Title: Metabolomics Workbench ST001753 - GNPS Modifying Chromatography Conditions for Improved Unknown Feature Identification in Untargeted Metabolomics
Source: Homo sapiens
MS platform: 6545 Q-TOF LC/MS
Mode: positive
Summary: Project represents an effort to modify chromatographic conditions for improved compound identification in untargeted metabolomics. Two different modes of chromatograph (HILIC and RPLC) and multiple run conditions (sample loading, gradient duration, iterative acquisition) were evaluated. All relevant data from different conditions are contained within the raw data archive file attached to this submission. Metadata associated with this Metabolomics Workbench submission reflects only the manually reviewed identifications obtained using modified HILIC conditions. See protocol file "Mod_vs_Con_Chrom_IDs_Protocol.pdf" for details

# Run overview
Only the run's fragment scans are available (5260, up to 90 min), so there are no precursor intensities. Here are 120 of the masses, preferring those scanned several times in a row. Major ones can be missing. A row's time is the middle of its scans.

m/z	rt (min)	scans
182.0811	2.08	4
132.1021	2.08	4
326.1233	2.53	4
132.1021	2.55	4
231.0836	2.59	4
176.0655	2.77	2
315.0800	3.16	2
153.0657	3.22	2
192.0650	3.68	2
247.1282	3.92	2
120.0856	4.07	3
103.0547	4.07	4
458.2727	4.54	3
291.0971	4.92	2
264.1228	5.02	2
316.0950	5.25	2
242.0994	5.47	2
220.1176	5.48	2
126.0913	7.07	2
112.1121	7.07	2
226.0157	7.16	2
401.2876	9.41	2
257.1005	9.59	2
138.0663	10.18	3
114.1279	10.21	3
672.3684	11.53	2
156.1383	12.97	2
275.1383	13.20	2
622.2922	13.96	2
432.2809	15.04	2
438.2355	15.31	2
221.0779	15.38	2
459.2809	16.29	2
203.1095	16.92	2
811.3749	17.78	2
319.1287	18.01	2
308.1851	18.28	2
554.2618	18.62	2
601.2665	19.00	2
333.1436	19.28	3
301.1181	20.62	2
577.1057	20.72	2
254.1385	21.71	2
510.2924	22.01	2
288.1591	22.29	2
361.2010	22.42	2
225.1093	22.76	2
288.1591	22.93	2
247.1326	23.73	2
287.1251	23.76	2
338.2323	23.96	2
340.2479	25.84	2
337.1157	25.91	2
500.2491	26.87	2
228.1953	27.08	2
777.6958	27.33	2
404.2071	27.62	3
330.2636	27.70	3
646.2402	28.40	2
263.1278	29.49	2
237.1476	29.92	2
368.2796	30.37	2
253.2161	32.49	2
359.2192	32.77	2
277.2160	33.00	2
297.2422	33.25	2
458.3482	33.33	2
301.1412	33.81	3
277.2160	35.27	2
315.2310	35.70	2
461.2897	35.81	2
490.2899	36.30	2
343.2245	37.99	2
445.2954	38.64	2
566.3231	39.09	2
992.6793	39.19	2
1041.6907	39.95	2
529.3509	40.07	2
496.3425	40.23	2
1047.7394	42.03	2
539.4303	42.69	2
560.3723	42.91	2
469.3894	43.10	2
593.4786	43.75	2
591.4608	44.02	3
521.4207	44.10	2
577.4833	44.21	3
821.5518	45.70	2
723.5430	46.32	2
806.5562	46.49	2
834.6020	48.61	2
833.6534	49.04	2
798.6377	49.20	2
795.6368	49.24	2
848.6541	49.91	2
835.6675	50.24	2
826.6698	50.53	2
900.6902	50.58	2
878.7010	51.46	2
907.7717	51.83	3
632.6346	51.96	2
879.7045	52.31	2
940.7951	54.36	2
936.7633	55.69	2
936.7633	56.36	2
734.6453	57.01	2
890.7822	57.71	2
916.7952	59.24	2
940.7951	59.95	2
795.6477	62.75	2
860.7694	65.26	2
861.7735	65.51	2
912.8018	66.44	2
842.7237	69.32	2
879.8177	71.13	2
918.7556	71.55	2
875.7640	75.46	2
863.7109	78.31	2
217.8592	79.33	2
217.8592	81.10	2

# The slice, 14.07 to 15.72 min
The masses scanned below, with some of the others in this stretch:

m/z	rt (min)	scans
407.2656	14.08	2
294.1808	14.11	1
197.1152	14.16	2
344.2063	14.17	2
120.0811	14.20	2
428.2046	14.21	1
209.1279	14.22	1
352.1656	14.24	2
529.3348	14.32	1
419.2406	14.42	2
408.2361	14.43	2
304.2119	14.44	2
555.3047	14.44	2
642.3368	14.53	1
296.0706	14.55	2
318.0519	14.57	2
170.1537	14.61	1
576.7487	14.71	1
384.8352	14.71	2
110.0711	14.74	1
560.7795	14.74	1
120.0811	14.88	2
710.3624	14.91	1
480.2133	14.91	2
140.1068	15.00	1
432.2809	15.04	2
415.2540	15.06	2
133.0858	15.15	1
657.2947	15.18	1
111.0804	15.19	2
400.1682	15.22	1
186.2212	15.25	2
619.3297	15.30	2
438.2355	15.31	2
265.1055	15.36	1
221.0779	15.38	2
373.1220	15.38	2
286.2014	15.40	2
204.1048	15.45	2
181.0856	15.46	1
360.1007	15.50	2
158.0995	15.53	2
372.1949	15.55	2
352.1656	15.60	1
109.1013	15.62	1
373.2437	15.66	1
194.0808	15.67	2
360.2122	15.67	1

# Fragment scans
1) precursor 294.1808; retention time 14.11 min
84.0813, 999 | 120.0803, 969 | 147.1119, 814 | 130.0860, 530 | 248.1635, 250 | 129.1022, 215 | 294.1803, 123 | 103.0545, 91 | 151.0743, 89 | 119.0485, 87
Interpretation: Ion formula C15H24N3O3+; adduct and structure open. Estimated probability 1.00. Class: Carboxylic acids and derivatives.

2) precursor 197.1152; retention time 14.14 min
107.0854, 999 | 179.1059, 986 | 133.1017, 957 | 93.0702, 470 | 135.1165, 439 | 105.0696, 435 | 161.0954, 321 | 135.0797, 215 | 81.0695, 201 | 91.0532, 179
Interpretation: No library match. No formula scored well. Small ions: 135.1165 C10H15+, 107.0854 C8H11+, 105.0696 C8H9+, 91.0532 C7H7+, 81.0695 C6H9+. Often a marker: 91.0532 (benzyl or tropylium); isomers are possible.

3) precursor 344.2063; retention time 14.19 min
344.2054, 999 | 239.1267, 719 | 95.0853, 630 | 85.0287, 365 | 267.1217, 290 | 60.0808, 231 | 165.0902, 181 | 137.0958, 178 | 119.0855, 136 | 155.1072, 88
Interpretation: CAR 10:2;O2, C17H29NO6, [M+H]+; acylcarnitine by its class-specific fragments. Only the carbons, unsaturation and extra oxygens of the chain are known.

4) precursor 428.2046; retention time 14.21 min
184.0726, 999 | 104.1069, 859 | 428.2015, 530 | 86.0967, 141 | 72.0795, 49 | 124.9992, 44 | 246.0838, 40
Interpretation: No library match. No formula scored well. Small ions: 104.1069 C5H14NO+, 86.0967 C5H12N+. Often a marker: 104.1069 (choline); isomers are possible.

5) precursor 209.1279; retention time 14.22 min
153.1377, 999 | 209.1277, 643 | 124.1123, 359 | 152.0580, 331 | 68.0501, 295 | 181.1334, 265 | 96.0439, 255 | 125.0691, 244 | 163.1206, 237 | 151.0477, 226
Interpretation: Assigned product ions: 153.1377 C9H17N2+, 124.1123 C8H14N+. Ion formula probably C11H17N2O2+. Estimated probability 0.78.

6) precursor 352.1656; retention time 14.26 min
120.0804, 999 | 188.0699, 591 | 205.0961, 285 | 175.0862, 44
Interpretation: [M+H]+, C20H21N3O3, NC(Cc1ccccc1)C(=O)NC(Cc1c[nH]c2ccccc12)C(=O)O, H-phe-trp-oh [level 2]. Class: Carboxylic acids and derivatives.

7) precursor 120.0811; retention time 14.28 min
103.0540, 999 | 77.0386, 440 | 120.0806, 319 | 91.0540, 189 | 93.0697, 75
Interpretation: Ion formula C8H10N+; adduct and structure open. Estimated probability 1.00.

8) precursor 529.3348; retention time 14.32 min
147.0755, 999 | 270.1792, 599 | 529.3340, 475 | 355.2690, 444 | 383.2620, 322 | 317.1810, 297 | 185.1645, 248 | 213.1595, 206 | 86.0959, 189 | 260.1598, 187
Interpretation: Fragment formulas: 355.2690 C18H35N4O3+, 147.0755 C5H11N2O3+. Ion C24H45N6O7+, likely [M+H]+ of C24H44N6O7; structure open. Estimated probability 0.89. Class: Polypeptides.

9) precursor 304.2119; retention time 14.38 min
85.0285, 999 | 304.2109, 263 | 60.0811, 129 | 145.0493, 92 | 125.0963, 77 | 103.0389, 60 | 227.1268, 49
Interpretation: Assigned ions: 145.0493 C6H9O4+, 85.0285 C4H5O2+, 60.0811 C3H10N+. Fragments are those of a acylcarnitine. Mass fits CAR 8:0;O, C15H29NO5, as [M+H]+.

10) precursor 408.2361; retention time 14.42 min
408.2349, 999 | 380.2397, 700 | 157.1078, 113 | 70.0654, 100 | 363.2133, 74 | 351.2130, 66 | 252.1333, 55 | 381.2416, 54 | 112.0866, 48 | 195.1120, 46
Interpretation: Assigned ions: 380.2397 C17H30N7O3+, 363.2133 C17H27N6O3+, 157.1078 C6H13N4O+, 70.0654 C4H8N+. Ion C18H30N7O4+, likely [M+H]+ of C18H29N7O4; structure open. Estimated probability 0.97. Class: Carboxylic acids and derivatives.
Ranked candidates for C18H29N7O4 [M+H]+: 0.14 N=C(N)NCCCC1NC(=O)C2CCCN2C(=O)C2CCCN2C(=O)CNC1=O (in silico) | 0.05 N=C(N)NCCCC1NC(=O)CNC(=O)C2CCCN2C(=O)C2CCCN2C1=O (in silico) | 0.81 none of these

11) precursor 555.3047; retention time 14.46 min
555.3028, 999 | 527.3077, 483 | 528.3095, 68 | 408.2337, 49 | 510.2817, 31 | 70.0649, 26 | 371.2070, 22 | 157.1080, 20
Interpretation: Assigned ions: 527.3077 C26H39N8O4+, 510.2817 C26H36N7O4+, 408.2337 C18H30N7O4+, 70.0649 C4H8N+. Ion C27H39N8O5+, likely [M+H]+ of C27H38N8O5; structure open. Estimated probability 0.96. Class: Carboxylic acids and derivatives.
Ranked candidates for C27H38N8O5 [M+H]+: 0.07 N=C(N)NCCCC1NC(=O)C(Cc2ccccc2)NC(=O)CNC(=O)C2CCCN2C(=O)C2CCCN2C1=O (in silico) | 0.05 N=C(N)NCCCC1NC(=O)C2CCCN2C(=O)C(Cc2ccccc2)NC(=O)CNC(=O)C2CCCN2C1=O (in silico) | 0.03 N=C(N)NCCCC1NC(=O)C2CCCN2C(=O)CNC(=O)C2CCCN2C(=O)C(Cc2ccccc2)NC1=O (in silico) | 0.85 none of these

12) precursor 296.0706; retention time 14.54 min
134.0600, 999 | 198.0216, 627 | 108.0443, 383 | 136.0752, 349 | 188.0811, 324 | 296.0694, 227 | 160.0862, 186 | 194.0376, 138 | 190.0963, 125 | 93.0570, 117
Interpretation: C12H13N3O4S, seen as [M+H]+. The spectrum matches Acetyl-sulfamethoxazole, CC(=O)Nc1ccc(S(=O)(=O)Nc2cc(C)on2)cc1 (MSI level 2). Class: Benzenoids > Benzene and substituted derivatives.

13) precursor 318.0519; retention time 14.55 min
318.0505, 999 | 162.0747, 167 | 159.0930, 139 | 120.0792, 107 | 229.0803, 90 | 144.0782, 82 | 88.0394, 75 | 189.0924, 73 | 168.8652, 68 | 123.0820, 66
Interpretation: Elutes with scan 12, and together they fit one molecule, C12H13N3O4S, as [M+H]+ there and [M+Na]+ here. That would make the ion C12H13N3NaO4S+.

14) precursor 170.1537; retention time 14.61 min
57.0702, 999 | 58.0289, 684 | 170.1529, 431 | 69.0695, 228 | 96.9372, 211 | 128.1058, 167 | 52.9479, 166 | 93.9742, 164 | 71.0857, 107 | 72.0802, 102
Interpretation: Ion formula probably C10H20NO+. Estimated probability 0.62.

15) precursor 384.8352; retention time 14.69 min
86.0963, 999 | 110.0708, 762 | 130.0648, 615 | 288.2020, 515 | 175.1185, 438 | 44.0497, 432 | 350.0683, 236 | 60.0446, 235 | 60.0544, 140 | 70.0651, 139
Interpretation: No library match. No formula scored well. Small ions: 130.0648 C9H8N+, 110.0708 C5H8N3+, 86.0963 C5H12N+, 60.0446 C2H6NO+, 44.0497 C2H6N+. Often a marker: 130.0648 (indole methylene), 110.0708 (histidine immonium), 86.0963 (leucine or isoleucine immonium); isomers are possible.

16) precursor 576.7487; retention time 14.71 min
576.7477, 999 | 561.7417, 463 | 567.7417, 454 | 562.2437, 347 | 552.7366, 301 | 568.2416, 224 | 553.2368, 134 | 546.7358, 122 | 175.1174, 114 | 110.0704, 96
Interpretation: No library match. No formula scored well. Precursor loses CH2O to 546.7358. Small ions: 110.0704 C5H8N3+. Often a marker: 110.0704 (histidine immonium); isomers are possible.

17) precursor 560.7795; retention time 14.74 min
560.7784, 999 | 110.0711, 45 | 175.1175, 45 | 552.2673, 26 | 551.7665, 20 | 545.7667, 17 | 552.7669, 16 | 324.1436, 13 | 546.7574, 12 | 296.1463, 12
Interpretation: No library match. No formula scored well. Small ions: 110.0711 C5H8N3+. Often a marker: 110.0711 (histidine immonium); isomers are possible.

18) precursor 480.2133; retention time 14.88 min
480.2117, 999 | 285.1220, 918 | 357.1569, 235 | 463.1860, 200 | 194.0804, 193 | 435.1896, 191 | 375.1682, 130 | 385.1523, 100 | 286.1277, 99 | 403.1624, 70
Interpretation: Fragment formulas: 463.1860 C26H27N2O6+, 285.1220 C16H17N2O3+. Ion C26H30N3O6+, likely [M+H]+ of C26H29N3O6; structure open. Estimated probability 0.94. Class: Tetrapyrroles and derivatives.
Ranked candidates for C26H29N3O6 [M+H]+: 0.11 C=CC1=C(C)C(=Cc2[nH]c(Cc3[nH]c(C=O)c(C)c3CCC(=O)O)c(CCC(=O)O)c2C)NC1=O | 0.09 C=CC1=C(C)C(=O)NC1=Cc1[nH]c(Cc2[nH]c(C=O)c(C)c2CCC(=O)O)c(CCC(=O)O)c1C | 0.80 none of these

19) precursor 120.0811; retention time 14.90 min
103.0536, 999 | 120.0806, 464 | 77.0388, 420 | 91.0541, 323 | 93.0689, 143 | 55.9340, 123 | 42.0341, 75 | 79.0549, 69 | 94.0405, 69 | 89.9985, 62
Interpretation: Fragment formulas: 103.0536 C8H7+, 93.0689 C7H9+, 91.0541 C7H7+, 77.0388 C6H5+. Ion formula C8H10N+; adduct and structure open. Estimated probability 1.00.

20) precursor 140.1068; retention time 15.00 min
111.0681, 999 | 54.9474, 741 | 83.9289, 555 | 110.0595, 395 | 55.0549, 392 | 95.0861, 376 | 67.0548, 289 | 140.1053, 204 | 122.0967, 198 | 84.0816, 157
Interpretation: Ion C8H14NO+, likely [M+H]+ of C8H13NO; structure open. Estimated probability 0.75.

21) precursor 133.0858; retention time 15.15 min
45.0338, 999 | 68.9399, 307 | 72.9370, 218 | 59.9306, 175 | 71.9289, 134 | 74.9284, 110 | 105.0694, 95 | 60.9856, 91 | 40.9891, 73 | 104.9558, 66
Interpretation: Ion C6H13O3+, likely [M+H]+ of C6H12O3; structure open. Estimated probability 0.76.
Ranked candidates for C6H12O3 [M+H]+: 0.20 Paraldehyde, CC1OC(C)OC(C)O1 | 0.80 none of these

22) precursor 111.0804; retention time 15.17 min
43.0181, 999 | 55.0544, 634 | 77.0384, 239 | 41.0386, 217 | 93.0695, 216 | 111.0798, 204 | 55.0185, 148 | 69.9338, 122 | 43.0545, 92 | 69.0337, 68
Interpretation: Assigned product ions: 77.0384 C6H5+, 55.0544 C4H7+, 43.0181 C2H3O+, 41.0386 C3H5+. Ion formula C7H11O+; adduct and structure open. Estimated probability 0.99.

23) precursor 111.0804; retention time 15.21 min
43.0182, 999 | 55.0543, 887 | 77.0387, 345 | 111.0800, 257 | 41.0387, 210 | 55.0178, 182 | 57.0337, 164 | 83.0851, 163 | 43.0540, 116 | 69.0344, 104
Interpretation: Fragment formulas: 77.0387 C6H5+, 57.0337 C3H5O+, 55.0543 C4H7+, 55.0178 C3H3O+, 43.0182 C2H3O+, 41.0387 C3H5+. Ion formula C7H11O+; adduct and structure open. Estimated probability 0.99.

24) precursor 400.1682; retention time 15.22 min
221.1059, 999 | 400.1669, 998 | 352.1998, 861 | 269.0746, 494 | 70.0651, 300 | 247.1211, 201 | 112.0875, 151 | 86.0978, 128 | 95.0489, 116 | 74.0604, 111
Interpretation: Likely Quetiapine Sulfoxide, [O-][S+]1c2ccccc2N=C(N2CCN(CCOCCO)CC2)c2ccccc21 (C21H25N3O3S, [M+H]+). Estimated probability 0.82. Class: Benzothiazepines.
Ranked candidates for C21H25N3O3S [M+H]+: 0.82 Quetiapine Sulfoxide, [O-][S+]1c2ccccc2N=C(N2CCN(CCOCCO)CC2)c2ccccc21 | 0.03 [O-][N+]1(CCOCCO)CCN(C2=Nc3ccccc3Sc3ccccc32)CC1 | 0.15 none of these

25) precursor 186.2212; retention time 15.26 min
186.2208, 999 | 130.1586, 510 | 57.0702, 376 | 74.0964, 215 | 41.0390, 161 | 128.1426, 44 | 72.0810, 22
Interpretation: Putatively Tributylamine (C12H27N, [M+H]+): CCCCN(CCCC)CCCC Isomers are not excluded.

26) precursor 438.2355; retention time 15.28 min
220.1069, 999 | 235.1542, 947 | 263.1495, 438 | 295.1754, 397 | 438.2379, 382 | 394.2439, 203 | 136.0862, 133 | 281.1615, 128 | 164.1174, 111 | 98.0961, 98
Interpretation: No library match. No formula scored well. Precursor loses CO2 to 394.2439, C8H13NO5 to 235.1542. Small ions: 164.1174 C9H14N3+, 136.0862 C7H10N3+, 98.0961 C6H12N+.

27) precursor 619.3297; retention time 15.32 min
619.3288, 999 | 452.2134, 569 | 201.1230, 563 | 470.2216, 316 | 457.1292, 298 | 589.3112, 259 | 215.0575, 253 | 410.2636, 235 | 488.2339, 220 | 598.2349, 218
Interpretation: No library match. No formula scored well.

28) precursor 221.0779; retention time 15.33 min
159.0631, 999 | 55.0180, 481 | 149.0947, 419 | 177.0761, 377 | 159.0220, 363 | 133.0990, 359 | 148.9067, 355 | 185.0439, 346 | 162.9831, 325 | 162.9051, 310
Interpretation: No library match. No formula scored well. Small ions: 55.0180 C3H3O+.

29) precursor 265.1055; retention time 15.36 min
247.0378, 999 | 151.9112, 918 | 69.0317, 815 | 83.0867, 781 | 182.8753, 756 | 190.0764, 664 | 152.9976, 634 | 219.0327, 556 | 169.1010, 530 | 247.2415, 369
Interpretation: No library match. No formula scored well.

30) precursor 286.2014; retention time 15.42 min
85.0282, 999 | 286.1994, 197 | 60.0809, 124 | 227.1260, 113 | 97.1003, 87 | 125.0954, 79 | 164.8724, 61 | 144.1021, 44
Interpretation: Ion formula C15H28NO4+; adduct and structure open. Estimated probability 1.00. Class: Fatty Acyls.

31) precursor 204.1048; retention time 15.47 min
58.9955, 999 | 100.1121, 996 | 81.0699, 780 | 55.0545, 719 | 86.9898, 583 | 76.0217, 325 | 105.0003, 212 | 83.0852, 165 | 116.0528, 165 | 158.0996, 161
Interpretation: Ion C9H18NO2S+, likely [M+H]+ of C9H17NO2S; structure open. Estimated probability 0.97. Class: Carboxylic acids and derivatives.
Ranked candidates for C9H17NO2S [M+H]+: 0.27 2-pentyl-1,3-thiazolidine-4-carboxylic acid, CCCCCC1NC(C(=O)O)CS1 | 0.12 2-pentan-2-yl-1,3-thiazolidine-4-carboxylic acid, CCCC(C)C1NC(C(=O)O)CS1 | 0.04 CC(C)CCC1NC(C(=O)O)CS1 (in silico) | 0.03 CCC(C)CC1NC(C(=O)O)CS1 (in silico) | 0.54 none of these

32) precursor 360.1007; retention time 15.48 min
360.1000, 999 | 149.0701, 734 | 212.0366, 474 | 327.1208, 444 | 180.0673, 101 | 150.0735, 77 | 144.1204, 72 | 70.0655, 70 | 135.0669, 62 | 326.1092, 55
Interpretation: C17H17N3O4S, [M+H]+: Omeprazole sulfide 5-carboxylic acid or an isomer (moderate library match). COc1ccc2[nH]c(SCc3ncc(C(=O)O)c(OC)c3C)nc2c1

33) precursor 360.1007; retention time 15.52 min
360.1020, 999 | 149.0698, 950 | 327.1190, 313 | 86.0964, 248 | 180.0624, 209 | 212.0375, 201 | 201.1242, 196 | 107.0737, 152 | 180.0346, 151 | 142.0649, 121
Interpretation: Ion formula probably C17H18N3O4S+. Estimated probability 0.56.
Ranked candidates for C17H17N3O4S [M+H]+: 0.45 Omeprazole sulfide 5-carboxylic acid, COc1ccc2nc(SCc3ncc(C(=O)O)c(OC)c3C)[nH]c2c1 | 0.55 none of these

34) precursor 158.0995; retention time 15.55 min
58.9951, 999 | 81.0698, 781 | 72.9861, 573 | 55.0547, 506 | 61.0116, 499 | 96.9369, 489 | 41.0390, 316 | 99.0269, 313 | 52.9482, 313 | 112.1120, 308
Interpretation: Fragments: 81.0698 C6H9+, 58.9951 C2H3S+, 55.0547 C4H7+. Ion formula probably C8H16NS+.

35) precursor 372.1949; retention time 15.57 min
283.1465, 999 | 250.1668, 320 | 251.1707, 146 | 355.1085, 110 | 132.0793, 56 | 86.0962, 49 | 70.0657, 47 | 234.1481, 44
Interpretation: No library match. Ranked ion formulas (unconfirmed): C17H30N3O4S+ 0.25.

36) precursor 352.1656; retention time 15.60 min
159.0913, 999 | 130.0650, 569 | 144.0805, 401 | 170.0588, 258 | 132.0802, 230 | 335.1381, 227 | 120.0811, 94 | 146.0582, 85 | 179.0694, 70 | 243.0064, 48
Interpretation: [M+H]+ of C20H21N3O3. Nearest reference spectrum Trp-Phe, NC(Cc1c[nH]c2ccccc12)C(=O)NC(Cc1ccccc1)C(=O)O; the fit is partial, so an isomer is as likely. Class: Organic acids and derivatives > Carboxylic acids and derivatives.

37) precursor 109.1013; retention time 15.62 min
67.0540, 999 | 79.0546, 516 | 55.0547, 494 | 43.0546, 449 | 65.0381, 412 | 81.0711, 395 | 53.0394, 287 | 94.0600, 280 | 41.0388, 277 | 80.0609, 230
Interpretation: Ion formula probably C8H13+. This spectrum alone may not be enough to confirm it. Estimated probability 0.84.

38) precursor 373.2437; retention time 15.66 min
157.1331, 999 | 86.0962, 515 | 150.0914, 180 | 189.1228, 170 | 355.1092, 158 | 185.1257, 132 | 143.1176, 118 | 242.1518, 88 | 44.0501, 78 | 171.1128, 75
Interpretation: Ion formula probably C17H33N4O5+. Estimated probability 0.59.

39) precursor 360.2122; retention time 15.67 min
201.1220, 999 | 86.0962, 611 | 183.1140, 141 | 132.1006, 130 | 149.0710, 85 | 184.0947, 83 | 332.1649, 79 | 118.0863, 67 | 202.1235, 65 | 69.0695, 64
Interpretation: Assigned ions: 201.1220 C9H17N2O3+, 149.0710 C8H9N2O+, 118.0863 C5H12NO2+, 86.0962 C5H12N+, 69.0695 C5H9+. Ion C16H30N3O6+, likely [M+H]+ of C16H29N3O6; structure open. Estimated probability 0.82.
Ranked candidates for C16H29N3O6 [M+H]+: 0.16 Ile-Asp-Ile, CCC(C)C(N)C(=O)NC(CC(=O)O)C(=O)NC(C(=O)O)C(C)CC | 0.09 Asp-Ile-Ile, CCC(C)C(NC(=O)C(NC(=O)C(N)CC(=O)O)C(C)CC)C(=O)O | 0.08 Asp-Ile-Leu, CCC(C)C(NC(=O)C(N)CC(=O)O)C(=O)NC(CC(C)C)C(=O)O | 0.08 Leu-Asp-Ile, CCC(C)C(NC(=O)C(CC(=O)O)NC(=O)C(N)CC(C)C)C(=O)O | 0.06 Leu-Asp-Leu, CC(C)CC(N)C(=O)NC(CC(=O)O)C(=O)NC(CC(C)C)C(=O)O | 0.53 none of these

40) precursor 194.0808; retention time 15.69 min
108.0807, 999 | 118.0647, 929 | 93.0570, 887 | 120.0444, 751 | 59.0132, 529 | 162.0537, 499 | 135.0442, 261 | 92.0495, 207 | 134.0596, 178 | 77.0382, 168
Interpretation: Assigned ions: 118.0647 C8H8N+, 108.0807 C7H10N+. [M+H]+ of C10H11NO3; best candidate, uncertain: methyl 4-acetamidobenzoate, COC(=O)c1ccc(NC(C)=O)cc1. Estimated probability 0.68. Class: Benzene and substituted derivatives.
Ranked candidates for C10H11NO3 [M+H]+: 0.68 methyl 4-acetamidobenzoate, COC(=O)c1ccc(NC(C)=O)cc1 | 0.32 none of these

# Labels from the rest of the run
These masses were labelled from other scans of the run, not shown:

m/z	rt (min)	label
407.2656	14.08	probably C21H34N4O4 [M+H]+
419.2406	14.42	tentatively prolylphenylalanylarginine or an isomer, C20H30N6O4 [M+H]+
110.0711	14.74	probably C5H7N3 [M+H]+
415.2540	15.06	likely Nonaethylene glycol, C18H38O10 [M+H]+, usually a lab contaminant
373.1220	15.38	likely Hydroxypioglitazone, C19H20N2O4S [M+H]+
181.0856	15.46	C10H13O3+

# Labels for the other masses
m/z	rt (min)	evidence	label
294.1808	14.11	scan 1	C15H24N3O3+
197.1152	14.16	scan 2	no label
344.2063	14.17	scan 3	CAR 10:2;O2, C17H29NO6 [M+H]+
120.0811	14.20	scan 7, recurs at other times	C8H10N+ (perhaps background, or a peak's tail)
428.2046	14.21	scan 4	no label
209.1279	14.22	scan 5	tentatively C11H17N2O2+
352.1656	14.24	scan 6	putatively H-phe-trp-oh, C20H21N3O3 [M+H]+
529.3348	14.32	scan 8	probably C24H44N6O7 [M+H]+
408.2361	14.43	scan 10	probably C18H29N7O4 [M+H]+
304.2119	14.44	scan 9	CAR 8:0;O, C15H29NO5 [M+H]+
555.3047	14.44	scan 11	probably C27H38N8O5 [M+H]+
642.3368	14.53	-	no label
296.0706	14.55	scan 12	putatively Acetyl-sulfamethoxazole, C12H13N3O4S [M+H]+
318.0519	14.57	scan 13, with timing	probably [M+Na]+ of the molecule that gives 296.0706 (putatively Acetyl-sulfamethoxazole)
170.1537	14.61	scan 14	tentatively C10H20NO+
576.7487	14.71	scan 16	no label
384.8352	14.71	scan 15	no label
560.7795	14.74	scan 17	no label
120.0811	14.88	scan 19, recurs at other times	C8H10N+ (perhaps background, or a peak's tail)
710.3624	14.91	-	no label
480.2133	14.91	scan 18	probably C26H29N3O6 [M+H]+
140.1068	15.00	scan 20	probably C8H13NO [M+H]+
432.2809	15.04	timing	probably [M+NH4]+ of the molecule that gives 415.2540 (likely Nonaethylene glycol), usually a lab contaminant
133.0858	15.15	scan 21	probably C6H12O3 [M+H]+
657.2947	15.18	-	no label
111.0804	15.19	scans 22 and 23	C7H11O+
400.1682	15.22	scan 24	likely Quetiapine Sulfoxide, C21H25N3O3S [M+H]+
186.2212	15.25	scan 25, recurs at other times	putatively Tributylamine, C12H27N [M+H]+, usually a lab contaminant (perhaps background, or a peak's tail)
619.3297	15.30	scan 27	no label
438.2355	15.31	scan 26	no label
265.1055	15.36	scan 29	no label
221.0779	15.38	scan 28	no label
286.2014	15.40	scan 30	C15H28NO4+
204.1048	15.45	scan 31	probably C9H17NO2S [M+H]+
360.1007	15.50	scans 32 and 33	tentatively Omeprazole sulfide 5-carboxylic acid or an isomer, C17H17N3O4S [M+H]+
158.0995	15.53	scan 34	tentatively C8H16NS+
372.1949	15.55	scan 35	no label
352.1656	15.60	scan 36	tentatively Trp-Phe or an isomer, C20H21N3O3 [M+H]+
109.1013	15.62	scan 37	tentatively C8H13+
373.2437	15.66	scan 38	tentatively C17H33N4O5+
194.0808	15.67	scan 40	tentatively methyl 4-acetamidobenzoate, C10H11NO3 [M+H]+
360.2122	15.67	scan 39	probably C16H29N3O6 [M+H]+

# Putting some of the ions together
- At 14.55 min, 2 masses probably come from one molecule, putatively Acetyl-sulfamethoxazole (C12H13N3O4S): 296.0706 [M+H]+ and 318.0519 [M+Na]+.
- At 15.06 min, 2 masses probably come from one molecule, likely Nonaethylene glycol (C18H38O10), usually a lab contaminant: 415.2540 [M+H]+ and 432.2809 [M+NH4]+.